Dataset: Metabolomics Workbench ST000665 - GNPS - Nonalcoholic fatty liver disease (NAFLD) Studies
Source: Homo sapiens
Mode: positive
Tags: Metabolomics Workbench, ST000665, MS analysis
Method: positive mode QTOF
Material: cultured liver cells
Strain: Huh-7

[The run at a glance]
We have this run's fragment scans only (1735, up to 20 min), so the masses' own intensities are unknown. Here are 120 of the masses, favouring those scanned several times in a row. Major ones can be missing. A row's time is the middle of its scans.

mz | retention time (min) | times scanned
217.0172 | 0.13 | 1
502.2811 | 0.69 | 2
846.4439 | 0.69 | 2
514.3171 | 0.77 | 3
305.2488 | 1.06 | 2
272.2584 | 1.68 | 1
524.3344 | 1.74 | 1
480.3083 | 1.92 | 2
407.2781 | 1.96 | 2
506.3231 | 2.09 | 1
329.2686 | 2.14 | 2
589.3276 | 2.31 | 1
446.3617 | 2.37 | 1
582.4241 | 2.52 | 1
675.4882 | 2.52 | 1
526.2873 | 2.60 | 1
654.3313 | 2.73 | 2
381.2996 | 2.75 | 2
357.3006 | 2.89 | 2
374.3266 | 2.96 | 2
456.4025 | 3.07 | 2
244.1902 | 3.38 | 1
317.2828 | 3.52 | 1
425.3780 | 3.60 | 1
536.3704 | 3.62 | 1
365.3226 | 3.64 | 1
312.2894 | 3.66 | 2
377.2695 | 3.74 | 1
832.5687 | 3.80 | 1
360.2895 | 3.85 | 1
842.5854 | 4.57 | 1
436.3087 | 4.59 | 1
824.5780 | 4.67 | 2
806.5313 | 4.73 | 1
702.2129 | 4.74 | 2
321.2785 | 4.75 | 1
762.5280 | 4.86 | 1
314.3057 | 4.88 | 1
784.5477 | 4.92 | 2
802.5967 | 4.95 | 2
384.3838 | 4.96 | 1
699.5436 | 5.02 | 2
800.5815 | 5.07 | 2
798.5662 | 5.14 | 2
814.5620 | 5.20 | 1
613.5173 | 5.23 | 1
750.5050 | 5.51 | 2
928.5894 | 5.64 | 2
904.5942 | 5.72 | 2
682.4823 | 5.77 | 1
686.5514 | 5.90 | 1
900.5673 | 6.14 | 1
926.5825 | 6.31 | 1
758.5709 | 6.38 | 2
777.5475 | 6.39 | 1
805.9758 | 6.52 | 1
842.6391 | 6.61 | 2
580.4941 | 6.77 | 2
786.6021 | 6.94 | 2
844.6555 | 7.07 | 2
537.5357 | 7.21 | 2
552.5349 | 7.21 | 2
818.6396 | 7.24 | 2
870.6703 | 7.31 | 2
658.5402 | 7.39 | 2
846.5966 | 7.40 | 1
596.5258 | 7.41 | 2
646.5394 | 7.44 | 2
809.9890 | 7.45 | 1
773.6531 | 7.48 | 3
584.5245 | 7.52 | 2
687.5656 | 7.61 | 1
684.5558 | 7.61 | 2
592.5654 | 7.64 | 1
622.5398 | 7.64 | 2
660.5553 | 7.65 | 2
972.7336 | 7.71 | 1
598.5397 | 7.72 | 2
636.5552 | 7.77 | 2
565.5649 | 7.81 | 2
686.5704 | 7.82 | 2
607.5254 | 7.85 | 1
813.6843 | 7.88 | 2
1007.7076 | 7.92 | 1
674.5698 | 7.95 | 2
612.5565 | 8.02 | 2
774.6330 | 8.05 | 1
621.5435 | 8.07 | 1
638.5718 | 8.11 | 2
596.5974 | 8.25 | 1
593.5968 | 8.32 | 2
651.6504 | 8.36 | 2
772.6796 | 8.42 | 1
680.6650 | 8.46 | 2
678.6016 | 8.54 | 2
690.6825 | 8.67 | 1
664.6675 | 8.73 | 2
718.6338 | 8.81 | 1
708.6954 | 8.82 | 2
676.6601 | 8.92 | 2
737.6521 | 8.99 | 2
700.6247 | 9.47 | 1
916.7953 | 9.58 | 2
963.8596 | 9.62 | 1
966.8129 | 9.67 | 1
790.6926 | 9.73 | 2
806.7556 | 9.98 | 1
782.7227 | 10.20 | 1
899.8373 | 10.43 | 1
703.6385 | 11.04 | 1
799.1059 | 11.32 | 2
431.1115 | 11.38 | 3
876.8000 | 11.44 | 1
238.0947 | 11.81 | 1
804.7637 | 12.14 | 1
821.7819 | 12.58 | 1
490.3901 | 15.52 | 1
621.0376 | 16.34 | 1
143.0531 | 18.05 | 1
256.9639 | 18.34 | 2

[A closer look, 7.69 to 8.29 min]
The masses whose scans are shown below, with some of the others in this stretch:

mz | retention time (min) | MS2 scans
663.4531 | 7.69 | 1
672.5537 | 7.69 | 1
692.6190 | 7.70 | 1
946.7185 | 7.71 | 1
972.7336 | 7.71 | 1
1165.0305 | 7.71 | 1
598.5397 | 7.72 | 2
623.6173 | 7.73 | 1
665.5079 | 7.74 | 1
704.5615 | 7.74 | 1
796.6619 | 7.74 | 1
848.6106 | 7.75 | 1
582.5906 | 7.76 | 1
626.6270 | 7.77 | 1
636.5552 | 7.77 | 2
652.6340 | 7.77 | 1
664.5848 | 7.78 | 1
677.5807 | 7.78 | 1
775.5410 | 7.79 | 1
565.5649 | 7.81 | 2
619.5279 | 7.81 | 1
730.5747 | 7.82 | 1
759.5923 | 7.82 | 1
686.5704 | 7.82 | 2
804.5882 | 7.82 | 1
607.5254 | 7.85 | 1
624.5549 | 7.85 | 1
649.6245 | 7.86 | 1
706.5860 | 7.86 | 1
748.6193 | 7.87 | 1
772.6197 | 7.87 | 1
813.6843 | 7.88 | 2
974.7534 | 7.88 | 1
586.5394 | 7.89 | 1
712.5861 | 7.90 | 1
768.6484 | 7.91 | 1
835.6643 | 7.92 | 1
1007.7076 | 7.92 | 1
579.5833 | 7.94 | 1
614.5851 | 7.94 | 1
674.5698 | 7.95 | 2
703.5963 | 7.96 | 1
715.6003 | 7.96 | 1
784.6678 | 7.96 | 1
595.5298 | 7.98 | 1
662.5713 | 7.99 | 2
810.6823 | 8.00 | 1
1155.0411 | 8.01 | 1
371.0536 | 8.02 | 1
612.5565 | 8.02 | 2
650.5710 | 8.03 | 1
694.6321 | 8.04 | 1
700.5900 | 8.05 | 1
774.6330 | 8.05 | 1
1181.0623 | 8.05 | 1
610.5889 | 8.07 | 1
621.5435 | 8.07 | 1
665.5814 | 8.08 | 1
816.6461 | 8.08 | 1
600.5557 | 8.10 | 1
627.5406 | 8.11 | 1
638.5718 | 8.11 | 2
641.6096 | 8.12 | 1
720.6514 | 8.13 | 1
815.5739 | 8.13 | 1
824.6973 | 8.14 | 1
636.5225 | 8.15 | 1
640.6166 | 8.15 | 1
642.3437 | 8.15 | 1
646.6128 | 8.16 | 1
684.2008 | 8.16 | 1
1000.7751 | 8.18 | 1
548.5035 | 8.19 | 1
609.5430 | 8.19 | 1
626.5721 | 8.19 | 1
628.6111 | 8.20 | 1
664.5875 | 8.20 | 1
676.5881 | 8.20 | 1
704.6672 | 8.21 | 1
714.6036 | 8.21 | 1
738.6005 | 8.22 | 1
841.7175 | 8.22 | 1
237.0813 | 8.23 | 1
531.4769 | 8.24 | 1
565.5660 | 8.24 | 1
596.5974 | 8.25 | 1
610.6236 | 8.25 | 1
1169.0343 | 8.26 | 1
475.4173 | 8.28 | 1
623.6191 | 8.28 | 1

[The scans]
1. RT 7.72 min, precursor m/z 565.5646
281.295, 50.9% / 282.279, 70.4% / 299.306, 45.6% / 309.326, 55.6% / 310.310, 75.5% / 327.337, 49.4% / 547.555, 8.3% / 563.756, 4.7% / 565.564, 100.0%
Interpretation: [M+H]+ of C36H72N2O2; probably N-[2-(hexadecanoylamino)ethyl]octadecanamide, CCCCCCCCCCCCCCCCCC(=O)NCCNC(=O)CCCCCCCCCCCCCCC or a near isomer.
Annotated peaks:
  281.295: C18H37N2+
  282.279: C18H36NO+
  299.306: C18H39N2O+
  309.326: C20H41N2+
  310.310: C20H40NO+
  327.337: C20H43N2O+
  547.555: C36H71N2O+
  565.564: C36H73N2O2+ (precursor)

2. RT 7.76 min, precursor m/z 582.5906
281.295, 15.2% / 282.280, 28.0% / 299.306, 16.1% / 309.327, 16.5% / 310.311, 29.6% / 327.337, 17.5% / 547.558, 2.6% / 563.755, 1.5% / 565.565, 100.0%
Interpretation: Appears at about the same time as scan 1, and together they fit one molecule, C36H72N2O2, as [M+H]+ there and [M+NH4]+ here. [M+NH4]+ of C36H72N2O2; a weak lead is N-[2-(hexadecanoylamino)ethyl]octadecanamide, CCCCCCCCCCCCCCCCCC(=O)NCCNC(=O)CCCCCCCCCCCCCCC or something close to it.
Annotated peaks:
  281.295: C18H37N2+
  282.280: C18H36NO+
  299.306: C18H39N2O+
  309.327: C20H41N2+
  310.311: C20H40NO+
  327.337: C20H43N2O+
  565.565: C36H73N2O2+

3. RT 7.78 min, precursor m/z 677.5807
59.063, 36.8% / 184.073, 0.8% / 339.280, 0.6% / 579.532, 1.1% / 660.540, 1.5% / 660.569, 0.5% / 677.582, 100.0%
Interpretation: Ion formula probably C41H77N2O5+. This ion alone may not settle the call.

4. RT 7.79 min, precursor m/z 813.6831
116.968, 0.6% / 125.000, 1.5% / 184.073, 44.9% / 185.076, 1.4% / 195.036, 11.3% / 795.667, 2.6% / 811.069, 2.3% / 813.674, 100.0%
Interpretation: SM 42:2;O2, C47H93N2O6P, [M+H]+; sphingomyelin by its class-specific fragments.
Annotated peaks:
  184.073: C5H15NO4P+

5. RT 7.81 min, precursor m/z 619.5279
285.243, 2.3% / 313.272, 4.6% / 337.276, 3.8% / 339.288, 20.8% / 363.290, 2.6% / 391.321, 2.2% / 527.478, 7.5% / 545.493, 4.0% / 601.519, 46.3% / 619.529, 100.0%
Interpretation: C39H71O5+; most likely C39H70O5 as [M+H]+. No structure assigned. Likely class: Glycerolipids.
Annotated peaks:
  285.243: C17H33O3+
  313.272: C19H37O3+
  337.276: C21H37O3+
  339.288: C21H39O3+
  363.290: C23H39O3+
  391.321: C25H43O3+
  545.493: C36H65O3+
  601.519: C39H69O4+
  619.529: C39H71O5+ (precursor)

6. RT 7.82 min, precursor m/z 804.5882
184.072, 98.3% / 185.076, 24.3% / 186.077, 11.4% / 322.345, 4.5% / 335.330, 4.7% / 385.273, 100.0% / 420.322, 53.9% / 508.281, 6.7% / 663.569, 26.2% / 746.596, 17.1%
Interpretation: Ion formula C47H83NO7P+; adduct and structure open.

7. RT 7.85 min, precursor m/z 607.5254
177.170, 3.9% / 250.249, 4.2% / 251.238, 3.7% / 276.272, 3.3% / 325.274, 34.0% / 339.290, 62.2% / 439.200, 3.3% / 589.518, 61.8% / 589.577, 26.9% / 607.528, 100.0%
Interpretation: C38H71O5+; most likely C38H70O5 as [M+H]+. No structure assigned.
Annotated peaks:
  251.238: C17H31O+
  325.274: C20H37O3+
  339.290: C21H39O3+
  589.518: C38H69O4+
  607.528: C38H71O5+ (precursor)

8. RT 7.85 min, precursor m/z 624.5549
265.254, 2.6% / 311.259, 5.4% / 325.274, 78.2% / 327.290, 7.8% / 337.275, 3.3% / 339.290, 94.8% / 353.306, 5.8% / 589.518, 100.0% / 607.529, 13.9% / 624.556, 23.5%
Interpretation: Elutes with scan 7, and the two masses fit one molecule, C38H70O5, as [M+H]+ there and [M+NH4]+ here. Lipid: DG 17:1_18:1 (C38H70O5, [M+NH4]+). Double-bond positions are not determined.
Annotated peaks:
  311.259: C19H35O3+
  325.274: C20H37O3+
  327.290: C20H39O3+
  339.290: C21H39O3+
  353.306: C22H41O3+
  589.518: C38H69O4+
  607.529: C38H71O5+
  624.556: C38H74NO5+ (precursor)

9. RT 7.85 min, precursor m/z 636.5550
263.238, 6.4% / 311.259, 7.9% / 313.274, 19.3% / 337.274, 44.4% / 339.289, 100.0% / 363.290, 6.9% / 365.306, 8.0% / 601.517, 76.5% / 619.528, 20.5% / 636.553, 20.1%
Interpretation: Elutes with scan 5, and together they fit one molecule, C39H70O5, as [M+H]+ there and [M+NH4]+ here. [M+NH4]+ of DG 18:1_18:2, C39H70O5 (rule-based lipid annotation).
Annotated peaks:
  263.238: C18H31O+
  311.259: C19H35O3+
  313.274: C19H37O3+
  337.274: C21H37O3+
  339.289: C21H39O3+
  363.290: C23H39O3+
  365.306: C23H41O3+
  601.517: C39H69O4+
  619.528: C39H71O5+
  636.553: C39H74NO5+ (precursor)

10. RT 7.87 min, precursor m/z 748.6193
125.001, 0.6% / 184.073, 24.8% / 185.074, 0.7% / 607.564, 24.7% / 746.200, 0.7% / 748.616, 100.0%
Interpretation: Lipid: PC O-34:0 (C42H86NO7P, [M+H]+). Sum composition; the individual chains are not resolved.
Annotated peaks:
  184.073: C5H15NO4P+
  607.564: C39H75O4+
  748.616: C42H87NO7P+ (precursor)

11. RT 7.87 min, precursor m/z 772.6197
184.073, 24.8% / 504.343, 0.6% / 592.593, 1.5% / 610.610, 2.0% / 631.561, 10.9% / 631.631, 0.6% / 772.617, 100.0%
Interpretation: ether phosphatidylcholine; PC O-36:2; C44H86NO7P; [M+H]+.
Annotated peaks:
  184.073: C5H15NO4P+
  772.617: C44H87NO7P+ (precursor)

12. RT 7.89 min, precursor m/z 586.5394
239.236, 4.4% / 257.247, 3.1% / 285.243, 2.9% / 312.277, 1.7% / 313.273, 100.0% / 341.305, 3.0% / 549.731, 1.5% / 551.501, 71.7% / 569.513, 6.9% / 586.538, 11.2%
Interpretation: The fragments point to diacylglycerol: DG 16:0_16:0, C35H68O5, [M+NH4]+. Branching and the place of the chain on the backbone are not determined.
Annotated peaks:
  239.236: C16H31O+
  313.273: C19H37O3+
  569.513: C35H69O5+
  586.538: C35H72NO5+ (precursor)

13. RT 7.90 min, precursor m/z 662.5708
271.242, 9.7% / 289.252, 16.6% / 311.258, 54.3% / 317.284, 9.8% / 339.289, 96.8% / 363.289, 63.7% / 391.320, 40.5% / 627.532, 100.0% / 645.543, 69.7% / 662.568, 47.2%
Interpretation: Level 3: DG 38:4 | C41H72O5 | [M+NH4]+. Sum composition; the individual chains are not resolved.
Annotated peaks:
  271.242: C20H31+
  289.252: C20H33O+
  311.258: C19H35O3+
  317.284: C22H37O+
  339.289: C21H39O3+
  363.289: C23H39O3+
  391.320: C25H43O3+
  627.532: C41H71O4+
  645.543: C41H73O5+
  662.568: C41H76NO5+ (precursor)

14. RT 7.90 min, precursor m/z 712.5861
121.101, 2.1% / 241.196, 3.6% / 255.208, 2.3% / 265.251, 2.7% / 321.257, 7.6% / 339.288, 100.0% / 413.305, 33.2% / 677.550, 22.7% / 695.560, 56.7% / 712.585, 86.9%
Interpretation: The fragments point to diacylglycerol: DG 18:1_24:6, C45H74O5, [M+NH4]+.
Annotated peaks:
  321.257: C24H33+
  339.288: C21H39O3+
  413.305: C27H41O3+
  677.550: C45H73O4+
  695.560: C45H75O5+
  712.585: C45H78NO5+ (precursor)

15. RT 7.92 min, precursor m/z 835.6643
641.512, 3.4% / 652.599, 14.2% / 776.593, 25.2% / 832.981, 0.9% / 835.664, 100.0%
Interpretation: Appears at about the same time as scan 4, and together they fit one molecule, C47H93N2O6P, as [M+H]+ there and [M+Na]+ here. Likely the lipid SM 42:2;O2 (C47H93N2O6P, [M+Na]+).
Annotated peaks:
  776.593: C44H84NNaO6P+
  835.664: C47H93N2NaO6P+ (precursor)

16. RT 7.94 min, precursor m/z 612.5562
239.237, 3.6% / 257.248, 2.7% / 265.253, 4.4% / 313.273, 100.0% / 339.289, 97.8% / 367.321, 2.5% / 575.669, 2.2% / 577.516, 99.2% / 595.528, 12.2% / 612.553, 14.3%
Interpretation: diacylglycerol; DG 16:0_18:1; C37H70O5; [M+NH4]+.
Annotated peaks:
  265.253: C18H33O+
  313.273: C19H37O3+
  339.289: C21H39O3+
  595.528: C37H71O5+
  612.553: C37H74NO5+ (precursor)

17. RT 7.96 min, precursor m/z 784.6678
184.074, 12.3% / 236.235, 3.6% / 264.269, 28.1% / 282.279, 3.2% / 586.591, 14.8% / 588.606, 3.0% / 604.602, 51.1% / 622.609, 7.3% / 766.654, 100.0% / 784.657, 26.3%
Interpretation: C46H90NO8+; most likely C46H89NO8 as [M+H]+. No structure assigned. Likely class: Sphingolipids.
Annotated peaks:
  264.269: C18H34N+
  586.591: C40H76NO+
  604.602: C40H78NO2+
  766.654: C46H88NO7+

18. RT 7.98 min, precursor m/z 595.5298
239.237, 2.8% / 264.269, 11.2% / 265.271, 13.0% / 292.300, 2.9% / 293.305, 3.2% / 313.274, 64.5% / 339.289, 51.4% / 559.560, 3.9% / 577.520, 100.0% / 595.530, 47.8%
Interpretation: Elutes with scan 16, and the two masses fit one molecule, C37H70O5, as [M+NH4]+ there and [M+H]+ here. That would make the ion C37H71O5+.
Annotated peaks:
  313.274: C19H37O3+
  339.289: C21H39O3+
  577.520: C37H69O4+
  595.530: C37H71O5+ (precursor)

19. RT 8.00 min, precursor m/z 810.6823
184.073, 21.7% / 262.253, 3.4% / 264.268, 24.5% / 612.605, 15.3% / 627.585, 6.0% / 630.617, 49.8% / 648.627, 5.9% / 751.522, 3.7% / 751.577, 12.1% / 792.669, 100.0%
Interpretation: Tentatively the lipid HexCer 42:2;O2 (C48H91NO8, [M+H]+).
Annotated peaks:
  264.268: C18H34N+
  630.617: C42H80NO2+
  648.627: C42H82NO3+
  792.669: C48H90NO7+

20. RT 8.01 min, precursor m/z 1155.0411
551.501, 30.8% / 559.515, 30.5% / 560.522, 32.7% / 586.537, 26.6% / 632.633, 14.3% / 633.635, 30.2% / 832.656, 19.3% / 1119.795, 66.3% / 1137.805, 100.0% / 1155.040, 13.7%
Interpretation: Ion formula probably C70H140NO10+. This ion alone may not settle the call. Some main peaks are unassigned, so the spectrum may be mixed.

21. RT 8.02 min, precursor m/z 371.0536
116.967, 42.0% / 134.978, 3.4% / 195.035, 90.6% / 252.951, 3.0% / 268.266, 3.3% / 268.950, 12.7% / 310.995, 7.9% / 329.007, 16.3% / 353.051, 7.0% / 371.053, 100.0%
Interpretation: Likely metal adduct ion.

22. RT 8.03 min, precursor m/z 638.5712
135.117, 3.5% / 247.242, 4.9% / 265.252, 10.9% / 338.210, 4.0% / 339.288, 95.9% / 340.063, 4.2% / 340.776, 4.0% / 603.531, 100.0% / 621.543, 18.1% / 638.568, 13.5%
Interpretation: Level 3: DG 18:1_18:1 | C39H72O5 | [M+NH4]+.
Annotated peaks:
  247.242: C18H31+
  265.252: C18H33O+
  339.288: C21H39O3+
  621.543: C39H73O5+
  638.568: C39H76NO5+ (precursor)

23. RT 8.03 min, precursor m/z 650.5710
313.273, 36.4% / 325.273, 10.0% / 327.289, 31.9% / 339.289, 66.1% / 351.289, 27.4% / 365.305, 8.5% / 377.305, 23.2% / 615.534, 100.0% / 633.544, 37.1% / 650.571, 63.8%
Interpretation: DG 37:3, C40H72O5, [M+NH4]+; diacylglycerol by its class-specific fragments. Only the total of carbons and double bonds is known.
Annotated peaks:
  313.273: C19H37O3+
  325.273: C20H37O3+
  327.289: C20H39O3+
  339.289: C21H39O3+
  351.289: C22H39O3+
  365.305: C23H41O3+
  377.305: C24H41O3+
  615.534: C40H71O4+
  633.544: C40H73O5+
  650.571: C40H76NO5+ (precursor)

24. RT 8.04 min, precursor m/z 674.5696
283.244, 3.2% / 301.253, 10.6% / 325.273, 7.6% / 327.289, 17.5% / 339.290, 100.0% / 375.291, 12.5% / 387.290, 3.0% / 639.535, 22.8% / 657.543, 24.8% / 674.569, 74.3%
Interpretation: Lipid: DG 18:1_21:4 (C42H72O5, [M+NH4]+). Double-bond positions are not determined.
Annotated peaks:
  301.253: C21H33O+
  325.273: C20H37O3+
  327.289: C20H39O3+
  339.290: C21H39O3+
  375.291: C24H39O3+
  639.535: C42H71O4+
  657.543: C42H73O5+
  674.569: C42H76NO5+ (precursor)

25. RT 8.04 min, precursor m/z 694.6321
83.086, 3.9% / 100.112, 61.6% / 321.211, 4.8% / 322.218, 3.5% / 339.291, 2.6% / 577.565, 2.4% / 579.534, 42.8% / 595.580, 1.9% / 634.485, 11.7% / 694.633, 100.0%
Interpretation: Ion formula probably C43H84NO5+.
Annotated peaks:
  83.086: C6H11+
  100.112: C6H14N+
  339.291: C21H39O3+
  579.534: C37H71O4+
  694.633: C43H84NO5+ (precursor)

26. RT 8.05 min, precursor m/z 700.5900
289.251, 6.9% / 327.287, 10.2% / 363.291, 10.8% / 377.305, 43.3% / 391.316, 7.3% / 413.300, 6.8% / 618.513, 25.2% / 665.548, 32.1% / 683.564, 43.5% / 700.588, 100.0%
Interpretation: Ion formula probably C44H78NO5+.
Annotated peaks:
  289.251: C20H33O+
  363.291: C23H39O3+
  377.305: C24H41O3+
  618.513: C38H68NO5+
  665.548: C44H73O4+
  683.564: C44H75O5+
  700.588: C44H78NO5+ (precursor)

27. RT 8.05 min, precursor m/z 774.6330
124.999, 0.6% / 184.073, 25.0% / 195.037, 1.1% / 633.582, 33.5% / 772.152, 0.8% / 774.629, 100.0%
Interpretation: ether phosphatidylcholine; PC O-36:1; C44H88NO7P; [M+H]+.
Annotated peaks:
  184.073: C5H15NO4P+
  633.582: C41H77O4+

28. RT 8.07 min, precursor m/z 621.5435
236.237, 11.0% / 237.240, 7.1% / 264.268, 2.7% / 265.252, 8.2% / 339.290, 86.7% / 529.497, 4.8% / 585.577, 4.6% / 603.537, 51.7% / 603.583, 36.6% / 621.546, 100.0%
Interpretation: Elutes with scan 22, and together they fit one molecule, C39H72O5, as [M+NH4]+ there and [M+H]+ here. The ion is then C39H73O5+.
Annotated peaks:
  265.252: C18H33O+
  339.290: C21H39O3+
  529.497: C36H65O2+
  603.537: C39H71O4+
  621.546: C39H73O5+ (precursor)

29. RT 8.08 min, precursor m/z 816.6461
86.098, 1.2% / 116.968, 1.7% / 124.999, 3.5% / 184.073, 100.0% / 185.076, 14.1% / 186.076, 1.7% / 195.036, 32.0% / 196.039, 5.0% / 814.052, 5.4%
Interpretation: [M+H]+ of PC 38:1, C46H90NO8P (rule-based lipid annotation).
Annotated peaks:
  184.073: C5H15NO4P+

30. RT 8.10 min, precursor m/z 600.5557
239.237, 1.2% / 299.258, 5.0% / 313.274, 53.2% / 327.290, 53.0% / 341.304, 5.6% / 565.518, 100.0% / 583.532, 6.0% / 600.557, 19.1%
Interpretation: Lipid: DG 16:0_17:0 (C36H70O5, [M+NH4]+).
Annotated peaks:
  299.258: C18H35O3+
  313.274: C19H37O3+
  327.290: C20H39O3+
  341.304: C21H41O3+
  565.518: C36H69O4+
  583.532: C36H71O5+
  600.557: C36H74NO5+ (precursor)

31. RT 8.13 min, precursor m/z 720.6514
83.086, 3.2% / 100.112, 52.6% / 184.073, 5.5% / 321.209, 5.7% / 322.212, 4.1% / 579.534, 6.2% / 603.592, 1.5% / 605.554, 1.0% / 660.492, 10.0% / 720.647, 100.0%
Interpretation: Ion formula probably C45H86NO5+.
Annotated peaks:
  83.086: C6H11+
  100.112: C6H14N+
  579.534: C37H71O4+
  720.647: C45H86NO5+ (precursor)
Ranked candidates for C45H85NO5 [M+H]+:
  CCCCCCCCC=CCCCCCCCC(=O)OCC(COCCN(CC)CC)OC(=O)CCCCCCCC=CCCCCCCCC 0.25
  other 0.75

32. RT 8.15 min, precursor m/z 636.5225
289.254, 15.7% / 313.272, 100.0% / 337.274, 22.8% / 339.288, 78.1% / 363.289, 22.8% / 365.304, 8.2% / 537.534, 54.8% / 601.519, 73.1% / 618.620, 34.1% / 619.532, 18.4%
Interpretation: Ion formula probably C38H70NO6+. A better scan would help confirm this.
Annotated peaks:
  289.254: C20H33O+
  313.272: C19H37O3+
  337.274: C21H37O3+
  339.288: C21H39O3+
  363.289: C23H39O3+
  365.304: C23H41O3+

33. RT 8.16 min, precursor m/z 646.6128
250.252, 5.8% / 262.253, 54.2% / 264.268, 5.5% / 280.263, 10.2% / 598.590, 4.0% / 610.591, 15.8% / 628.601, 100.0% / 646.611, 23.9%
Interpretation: C42H80NO3+; most likely C42H79NO3 as [M+H]+. No structure assigned.
Annotated peaks:
  250.252: C17H32N+
  262.253: C18H32N+
  264.268: C18H34N+
  280.263: C18H34NO+
  610.591: C42H76NO+
  628.601: C42H78NO2+
  646.611: C42H80NO3+ (precursor)

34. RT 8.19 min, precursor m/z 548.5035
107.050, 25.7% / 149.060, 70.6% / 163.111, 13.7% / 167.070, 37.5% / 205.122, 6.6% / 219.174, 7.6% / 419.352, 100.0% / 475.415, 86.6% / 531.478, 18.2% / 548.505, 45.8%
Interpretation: [M+NH4]+ of C35H62O3; probably Irganox 1076, CCCCCCCCCCCCCCCCCCOC(=O)CCc1cc(C(C)(C)C)c(O)c(C(C)(C)C)c1 or a near isomer.
Annotated peaks:
  107.050: C7H7O+
  149.060: C9H9O2+
  163.111: C11H15O+
  167.070: C9H11O3+
  205.122: C13H17O2+
  219.174: C15H23O+
  419.352: C27H47O3+
  475.415: C31H55O3+
  531.478: C35H63O3+
  548.505: C35H66NO3+ (precursor)

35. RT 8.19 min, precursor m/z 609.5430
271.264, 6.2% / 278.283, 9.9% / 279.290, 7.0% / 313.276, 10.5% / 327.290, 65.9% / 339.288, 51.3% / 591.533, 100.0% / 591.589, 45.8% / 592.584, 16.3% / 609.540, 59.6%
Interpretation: Candidate ion formulas, none certain: C38H73O5+ 0.92. Top candidate: [M+H]+ of C38H72O5. If C38H73O5+: fragments: 591.533 C38H71O4+, 339.288 C21H39O3+, 327.290 C20H39O3+, 313.276 C19H37O3+, 271.264 C17H35O2+. Neutral losses: H2O to 591.533.

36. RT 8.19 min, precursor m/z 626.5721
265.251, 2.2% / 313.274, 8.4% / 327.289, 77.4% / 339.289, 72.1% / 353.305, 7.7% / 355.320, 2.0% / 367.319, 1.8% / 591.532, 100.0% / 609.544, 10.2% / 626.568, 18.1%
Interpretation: Lipid: DG 17:0_18:1 (C38H72O5, [M+NH4]+).
Annotated peaks:
  313.274: C19H37O3+
  327.289: C20H39O3+
  339.289: C21H39O3+
  353.305: C22H41O3+
  609.544: C38H73O5+
  626.568: C38H76NO5+ (precursor)

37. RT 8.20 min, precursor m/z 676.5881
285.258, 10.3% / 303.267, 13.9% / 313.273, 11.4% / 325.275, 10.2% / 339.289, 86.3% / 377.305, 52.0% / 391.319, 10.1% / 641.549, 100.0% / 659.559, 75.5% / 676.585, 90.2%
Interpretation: Fragments are those of a diacylglycerol. Mass fits DG 18:1_21:3, C42H74O5, as [M+NH4]+.
Annotated peaks:
  285.258: C21H33+
  303.267: C21H35O+
  313.273: C19H37O3+
  325.275: C20H37O3+
  339.289: C21H39O3+
  377.305: C24H41O3+
  391.319: C25H43O3+
  641.549: C42H73O4+
  659.559: C42H75O5+
  676.585: C42H78NO5+ (precursor)

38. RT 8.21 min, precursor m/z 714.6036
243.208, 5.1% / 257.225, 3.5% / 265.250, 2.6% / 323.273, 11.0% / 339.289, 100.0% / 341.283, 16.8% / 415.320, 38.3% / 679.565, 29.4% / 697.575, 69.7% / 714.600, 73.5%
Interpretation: Level 3: DG 18:1_24:5 | C45H76O5 | [M+NH4]+.
Annotated peaks:
  323.273: C24H35+
  339.289: C21H39O3+
  341.283: C24H37O+
  415.320: C27H43O3+
  679.565: C45H75O4+
  697.575: C45H77O5+
  714.600: C45H80NO5+ (precursor)

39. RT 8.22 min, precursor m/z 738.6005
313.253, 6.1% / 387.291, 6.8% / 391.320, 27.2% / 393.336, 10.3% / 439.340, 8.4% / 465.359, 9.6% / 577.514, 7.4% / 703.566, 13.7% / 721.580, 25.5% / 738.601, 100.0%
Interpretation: Fragments are those of a diacylglycerol. Mass fits DG 44:8, C47H76O5, as [M+NH4]+.
Annotated peaks:
  313.253: C22H33O+
  387.291: C25H39O3+
  391.320: C25H43O3+
  393.336: C25H45O3+
  439.340: C26H47O5+
  465.359: C28H49O5+
  703.566: C47H75O4+
  721.580: C47H77O5+
  738.601: C47H80NO5+ (precursor)

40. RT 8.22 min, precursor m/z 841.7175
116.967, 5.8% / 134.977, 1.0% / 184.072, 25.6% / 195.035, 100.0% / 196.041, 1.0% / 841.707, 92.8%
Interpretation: Likely the lipid SM 44:2;O2 (C49H97N2O6P, [M+H]+).

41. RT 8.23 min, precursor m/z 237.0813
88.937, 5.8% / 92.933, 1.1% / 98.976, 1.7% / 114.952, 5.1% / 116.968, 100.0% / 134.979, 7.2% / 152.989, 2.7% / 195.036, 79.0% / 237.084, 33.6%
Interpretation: Likely inorganic or metal-containing ion.

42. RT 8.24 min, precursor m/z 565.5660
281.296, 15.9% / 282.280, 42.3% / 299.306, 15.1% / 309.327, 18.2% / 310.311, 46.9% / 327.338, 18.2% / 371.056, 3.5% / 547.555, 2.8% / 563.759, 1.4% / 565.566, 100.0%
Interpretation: Ion formula C36H73N2O2+; adduct and structure open. Likely class: Fatty Acyls.
Annotated peaks:
  281.296: C18H37N2+
  282.280: C18H36NO+
  299.306: C18H39N2O+
  309.327: C20H41N2+
  310.311: C20H40NO+
  327.338: C20H43N2O+
  547.555: C36H71N2O+
  565.566: C36H73N2O2+ (precursor)

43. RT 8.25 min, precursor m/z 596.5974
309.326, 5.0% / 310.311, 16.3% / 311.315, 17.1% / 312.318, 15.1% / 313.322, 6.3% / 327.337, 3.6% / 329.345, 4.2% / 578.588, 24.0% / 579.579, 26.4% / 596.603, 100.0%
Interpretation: Ion formula C38H78NO3+; adduct and structure open.

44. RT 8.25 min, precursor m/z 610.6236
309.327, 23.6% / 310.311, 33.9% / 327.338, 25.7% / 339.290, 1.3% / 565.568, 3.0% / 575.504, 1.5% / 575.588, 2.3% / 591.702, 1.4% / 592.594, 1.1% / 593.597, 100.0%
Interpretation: Ion formula C38H80N3O2+; adduct and structure open. This ion alone may not settle the call.
Annotated peaks:
  309.327: C20H41N2+
  310.311: C20H40NO+
  327.338: C20H43N2O+
  593.597: C38H77N2O2+

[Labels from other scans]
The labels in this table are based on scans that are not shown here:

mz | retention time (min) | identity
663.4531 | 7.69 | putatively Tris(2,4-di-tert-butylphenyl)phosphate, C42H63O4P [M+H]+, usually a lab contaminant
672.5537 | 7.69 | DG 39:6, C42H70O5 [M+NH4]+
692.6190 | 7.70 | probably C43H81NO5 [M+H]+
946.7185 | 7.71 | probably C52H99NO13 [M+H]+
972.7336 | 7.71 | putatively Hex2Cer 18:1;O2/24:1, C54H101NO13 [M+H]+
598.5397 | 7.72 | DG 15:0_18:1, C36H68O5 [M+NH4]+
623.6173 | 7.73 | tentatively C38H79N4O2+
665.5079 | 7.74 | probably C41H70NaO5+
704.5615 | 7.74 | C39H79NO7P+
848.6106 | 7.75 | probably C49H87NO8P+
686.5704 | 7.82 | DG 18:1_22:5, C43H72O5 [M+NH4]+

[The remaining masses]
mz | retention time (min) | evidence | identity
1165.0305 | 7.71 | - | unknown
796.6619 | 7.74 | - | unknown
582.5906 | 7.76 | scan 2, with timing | probably [M+NH4]+ of the molecule that gives 565.5649 (likely N-[2-(hexadecanoylamino)ethyl]octadecanamide or an isomer), usually a lab contaminant
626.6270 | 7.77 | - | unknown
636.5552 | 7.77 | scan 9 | DG 18:1_18:2, C39H70O5 [M+NH4]+
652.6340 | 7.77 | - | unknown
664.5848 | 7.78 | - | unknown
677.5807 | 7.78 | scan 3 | tentatively C41H77N2O5+
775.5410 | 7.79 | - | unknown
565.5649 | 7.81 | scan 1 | likely N-[2-(hexadecanoylamino)ethyl]octadecanamide or an isomer, C36H72N2O2 [M+H]+, usually a lab contaminant
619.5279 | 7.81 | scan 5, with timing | probably [M+H]+ of the molecule that gives 636.5552 (DG 18:1_18:2)
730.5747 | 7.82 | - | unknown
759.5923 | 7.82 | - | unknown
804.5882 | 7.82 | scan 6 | probably C47H83NO7P+
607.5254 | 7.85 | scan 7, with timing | probably [M+H]+ of the molecule that gives 624.5549 (DG 17:1_18:1)
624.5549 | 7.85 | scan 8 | DG 17:1_18:1, C38H70O5 [M+NH4]+
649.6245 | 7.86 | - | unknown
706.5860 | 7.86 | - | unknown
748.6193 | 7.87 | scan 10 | PC O-34:0, C42H86NO7P [M+H]+
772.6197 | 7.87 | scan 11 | PC O-36:2, C44H86NO7P [M+H]+
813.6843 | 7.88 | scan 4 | SM 42:2;O2, C47H93N2O6P [M+H]+
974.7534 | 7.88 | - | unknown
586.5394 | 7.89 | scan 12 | DG 16:0_16:0, C35H68O5 [M+NH4]+
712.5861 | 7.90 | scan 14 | DG 18:1_24:6, C45H74O5 [M+NH4]+
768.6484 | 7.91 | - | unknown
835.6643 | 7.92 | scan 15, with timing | probably [M+Na]+ of the molecule that gives 813.6843 (SM 42:2;O2)
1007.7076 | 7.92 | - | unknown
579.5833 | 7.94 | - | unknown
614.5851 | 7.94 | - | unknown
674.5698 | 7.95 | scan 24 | DG 18:1_21:4, C42H72O5 [M+NH4]+
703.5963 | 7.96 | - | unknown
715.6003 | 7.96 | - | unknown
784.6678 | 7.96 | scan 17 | probably C46H89NO8 [M+H]+
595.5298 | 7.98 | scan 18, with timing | probably [M+H]+ of the molecule that gives 612.5565 (DG 16:0_18:1)
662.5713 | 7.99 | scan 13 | DG 38:4, C41H72O5 [M+NH4]+
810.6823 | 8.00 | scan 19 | tentatively HexCer 42:2;O2, C48H91NO8 [M+H]+
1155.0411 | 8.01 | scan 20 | tentatively C70H140NO10+ (the spectrum may be mixed)
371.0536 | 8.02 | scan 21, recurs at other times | probably a metal adduct ion (perhaps background, or a peak's tail)
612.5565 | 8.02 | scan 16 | DG 16:0_18:1, C37H70O5 [M+NH4]+
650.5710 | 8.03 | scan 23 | DG 37:3, C40H72O5 [M+NH4]+
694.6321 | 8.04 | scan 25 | tentatively C43H84NO5+
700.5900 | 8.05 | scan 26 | tentatively C44H78NO5+
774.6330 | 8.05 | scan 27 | PC O-36:1, C44H88NO7P [M+H]+
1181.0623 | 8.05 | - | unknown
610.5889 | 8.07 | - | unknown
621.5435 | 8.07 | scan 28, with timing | probably [M+H]+ of the molecule that gives 638.5718 (DG 18:1_18:1)
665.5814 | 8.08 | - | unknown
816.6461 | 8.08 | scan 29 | PC 38:1, C46H90NO8P [M+H]+
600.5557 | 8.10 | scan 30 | DG 16:0_17:0, C36H70O5 [M+NH4]+
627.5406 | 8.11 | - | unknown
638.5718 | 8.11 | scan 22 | DG 18:1_18:1, C39H72O5 [M+NH4]+
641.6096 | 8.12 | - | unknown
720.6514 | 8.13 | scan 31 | tentatively C45H86NO5+
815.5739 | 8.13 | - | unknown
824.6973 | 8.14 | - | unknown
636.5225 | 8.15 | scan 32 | tentatively C38H70NO6+
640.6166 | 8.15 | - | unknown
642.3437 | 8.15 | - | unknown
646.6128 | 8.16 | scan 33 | probably C42H79NO3 [M+H]+
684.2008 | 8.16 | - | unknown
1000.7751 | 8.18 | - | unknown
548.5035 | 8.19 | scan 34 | likely Irganox 1076 or an isomer, C35H62O3 [M+NH4]+, usually a lab contaminant
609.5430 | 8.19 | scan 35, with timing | probably [M+H]+ of the molecule that gives 626.5721 (DG 17:0_18:1)
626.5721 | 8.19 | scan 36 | DG 17:0_18:1, C38H72O5 [M+NH4]+
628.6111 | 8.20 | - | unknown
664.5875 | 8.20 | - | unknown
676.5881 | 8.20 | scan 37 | DG 18:1_21:3, C42H74O5 [M+NH4]+
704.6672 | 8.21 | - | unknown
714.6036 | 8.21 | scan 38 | DG 18:1_24:5, C45H76O5 [M+NH4]+
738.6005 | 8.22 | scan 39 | DG 44:8, C47H76O5 [M+NH4]+
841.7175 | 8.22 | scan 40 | likely SM 44:2;O2, C49H97N2O6P [M+H]+
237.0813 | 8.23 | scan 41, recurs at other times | probably an inorganic or metal-containing ion (perhaps background, or a peak's tail)
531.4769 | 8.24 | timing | probably [M+H]+ of the molecule that gives 548.5035 (likely Irganox 1076 or an isomer), usually a lab contaminant
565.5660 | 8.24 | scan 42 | C36H73N2O2+
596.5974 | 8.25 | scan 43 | probably C38H78NO3+
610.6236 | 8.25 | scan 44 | probably C38H80N3O2+
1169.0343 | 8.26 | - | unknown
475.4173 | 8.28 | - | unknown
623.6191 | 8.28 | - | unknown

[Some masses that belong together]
- At 7.77 min, 2 masses probably come from one molecule, DG 18:1_18:2 (C39H70O5): 636.5552 [M+NH4]+ and 619.5279 [M+H]+.
- At 7.81 min, 2 masses probably come from one molecule, likely N-[2-(hexadecanoylamino)ethyl]octadecanamide or an isomer (C36H72N2O2), usually a lab contaminant: 565.5649 [M+H]+ and 582.5906 [M+NH4]+.
- At 7.85 min, 2 masses probably come from one molecule, DG 17:1_18:1 (C38H70O5): 624.5549 [M+NH4]+ and 607.5254 [M+H]+.
- At 7.88 min, 2 masses probably come from one molecule, SM 42:2;O2 (C47H93N2O6P): 813.6843 [M+H]+ and 835.6643 [M+Na]+.
- At 8.02 min, 2 masses probably come from one molecule, DG 16:0_18:1 (C37H70O5): 612.5565 [M+NH4]+ and 595.5298 [M+H]+.
- At 8.11 min, 2 masses probably come from one molecule, DG 18:1_18:1 (C39H72O5): 638.5718 [M+NH4]+ and 621.5435 [M+H]+.
- At 8.19 min, 2 masses probably come from one molecule, likely Irganox 1076 or an isomer (C35H62O3), usually a lab contaminant: 548.5035 [M+NH4]+ and 531.4769 [M+H]+.
- At 8.19 min, 2 masses probably come from one molecule, DG 17:0_18:1 (C38H72O5): 626.5721 [M+NH4]+ and 609.5430 [M+H]+.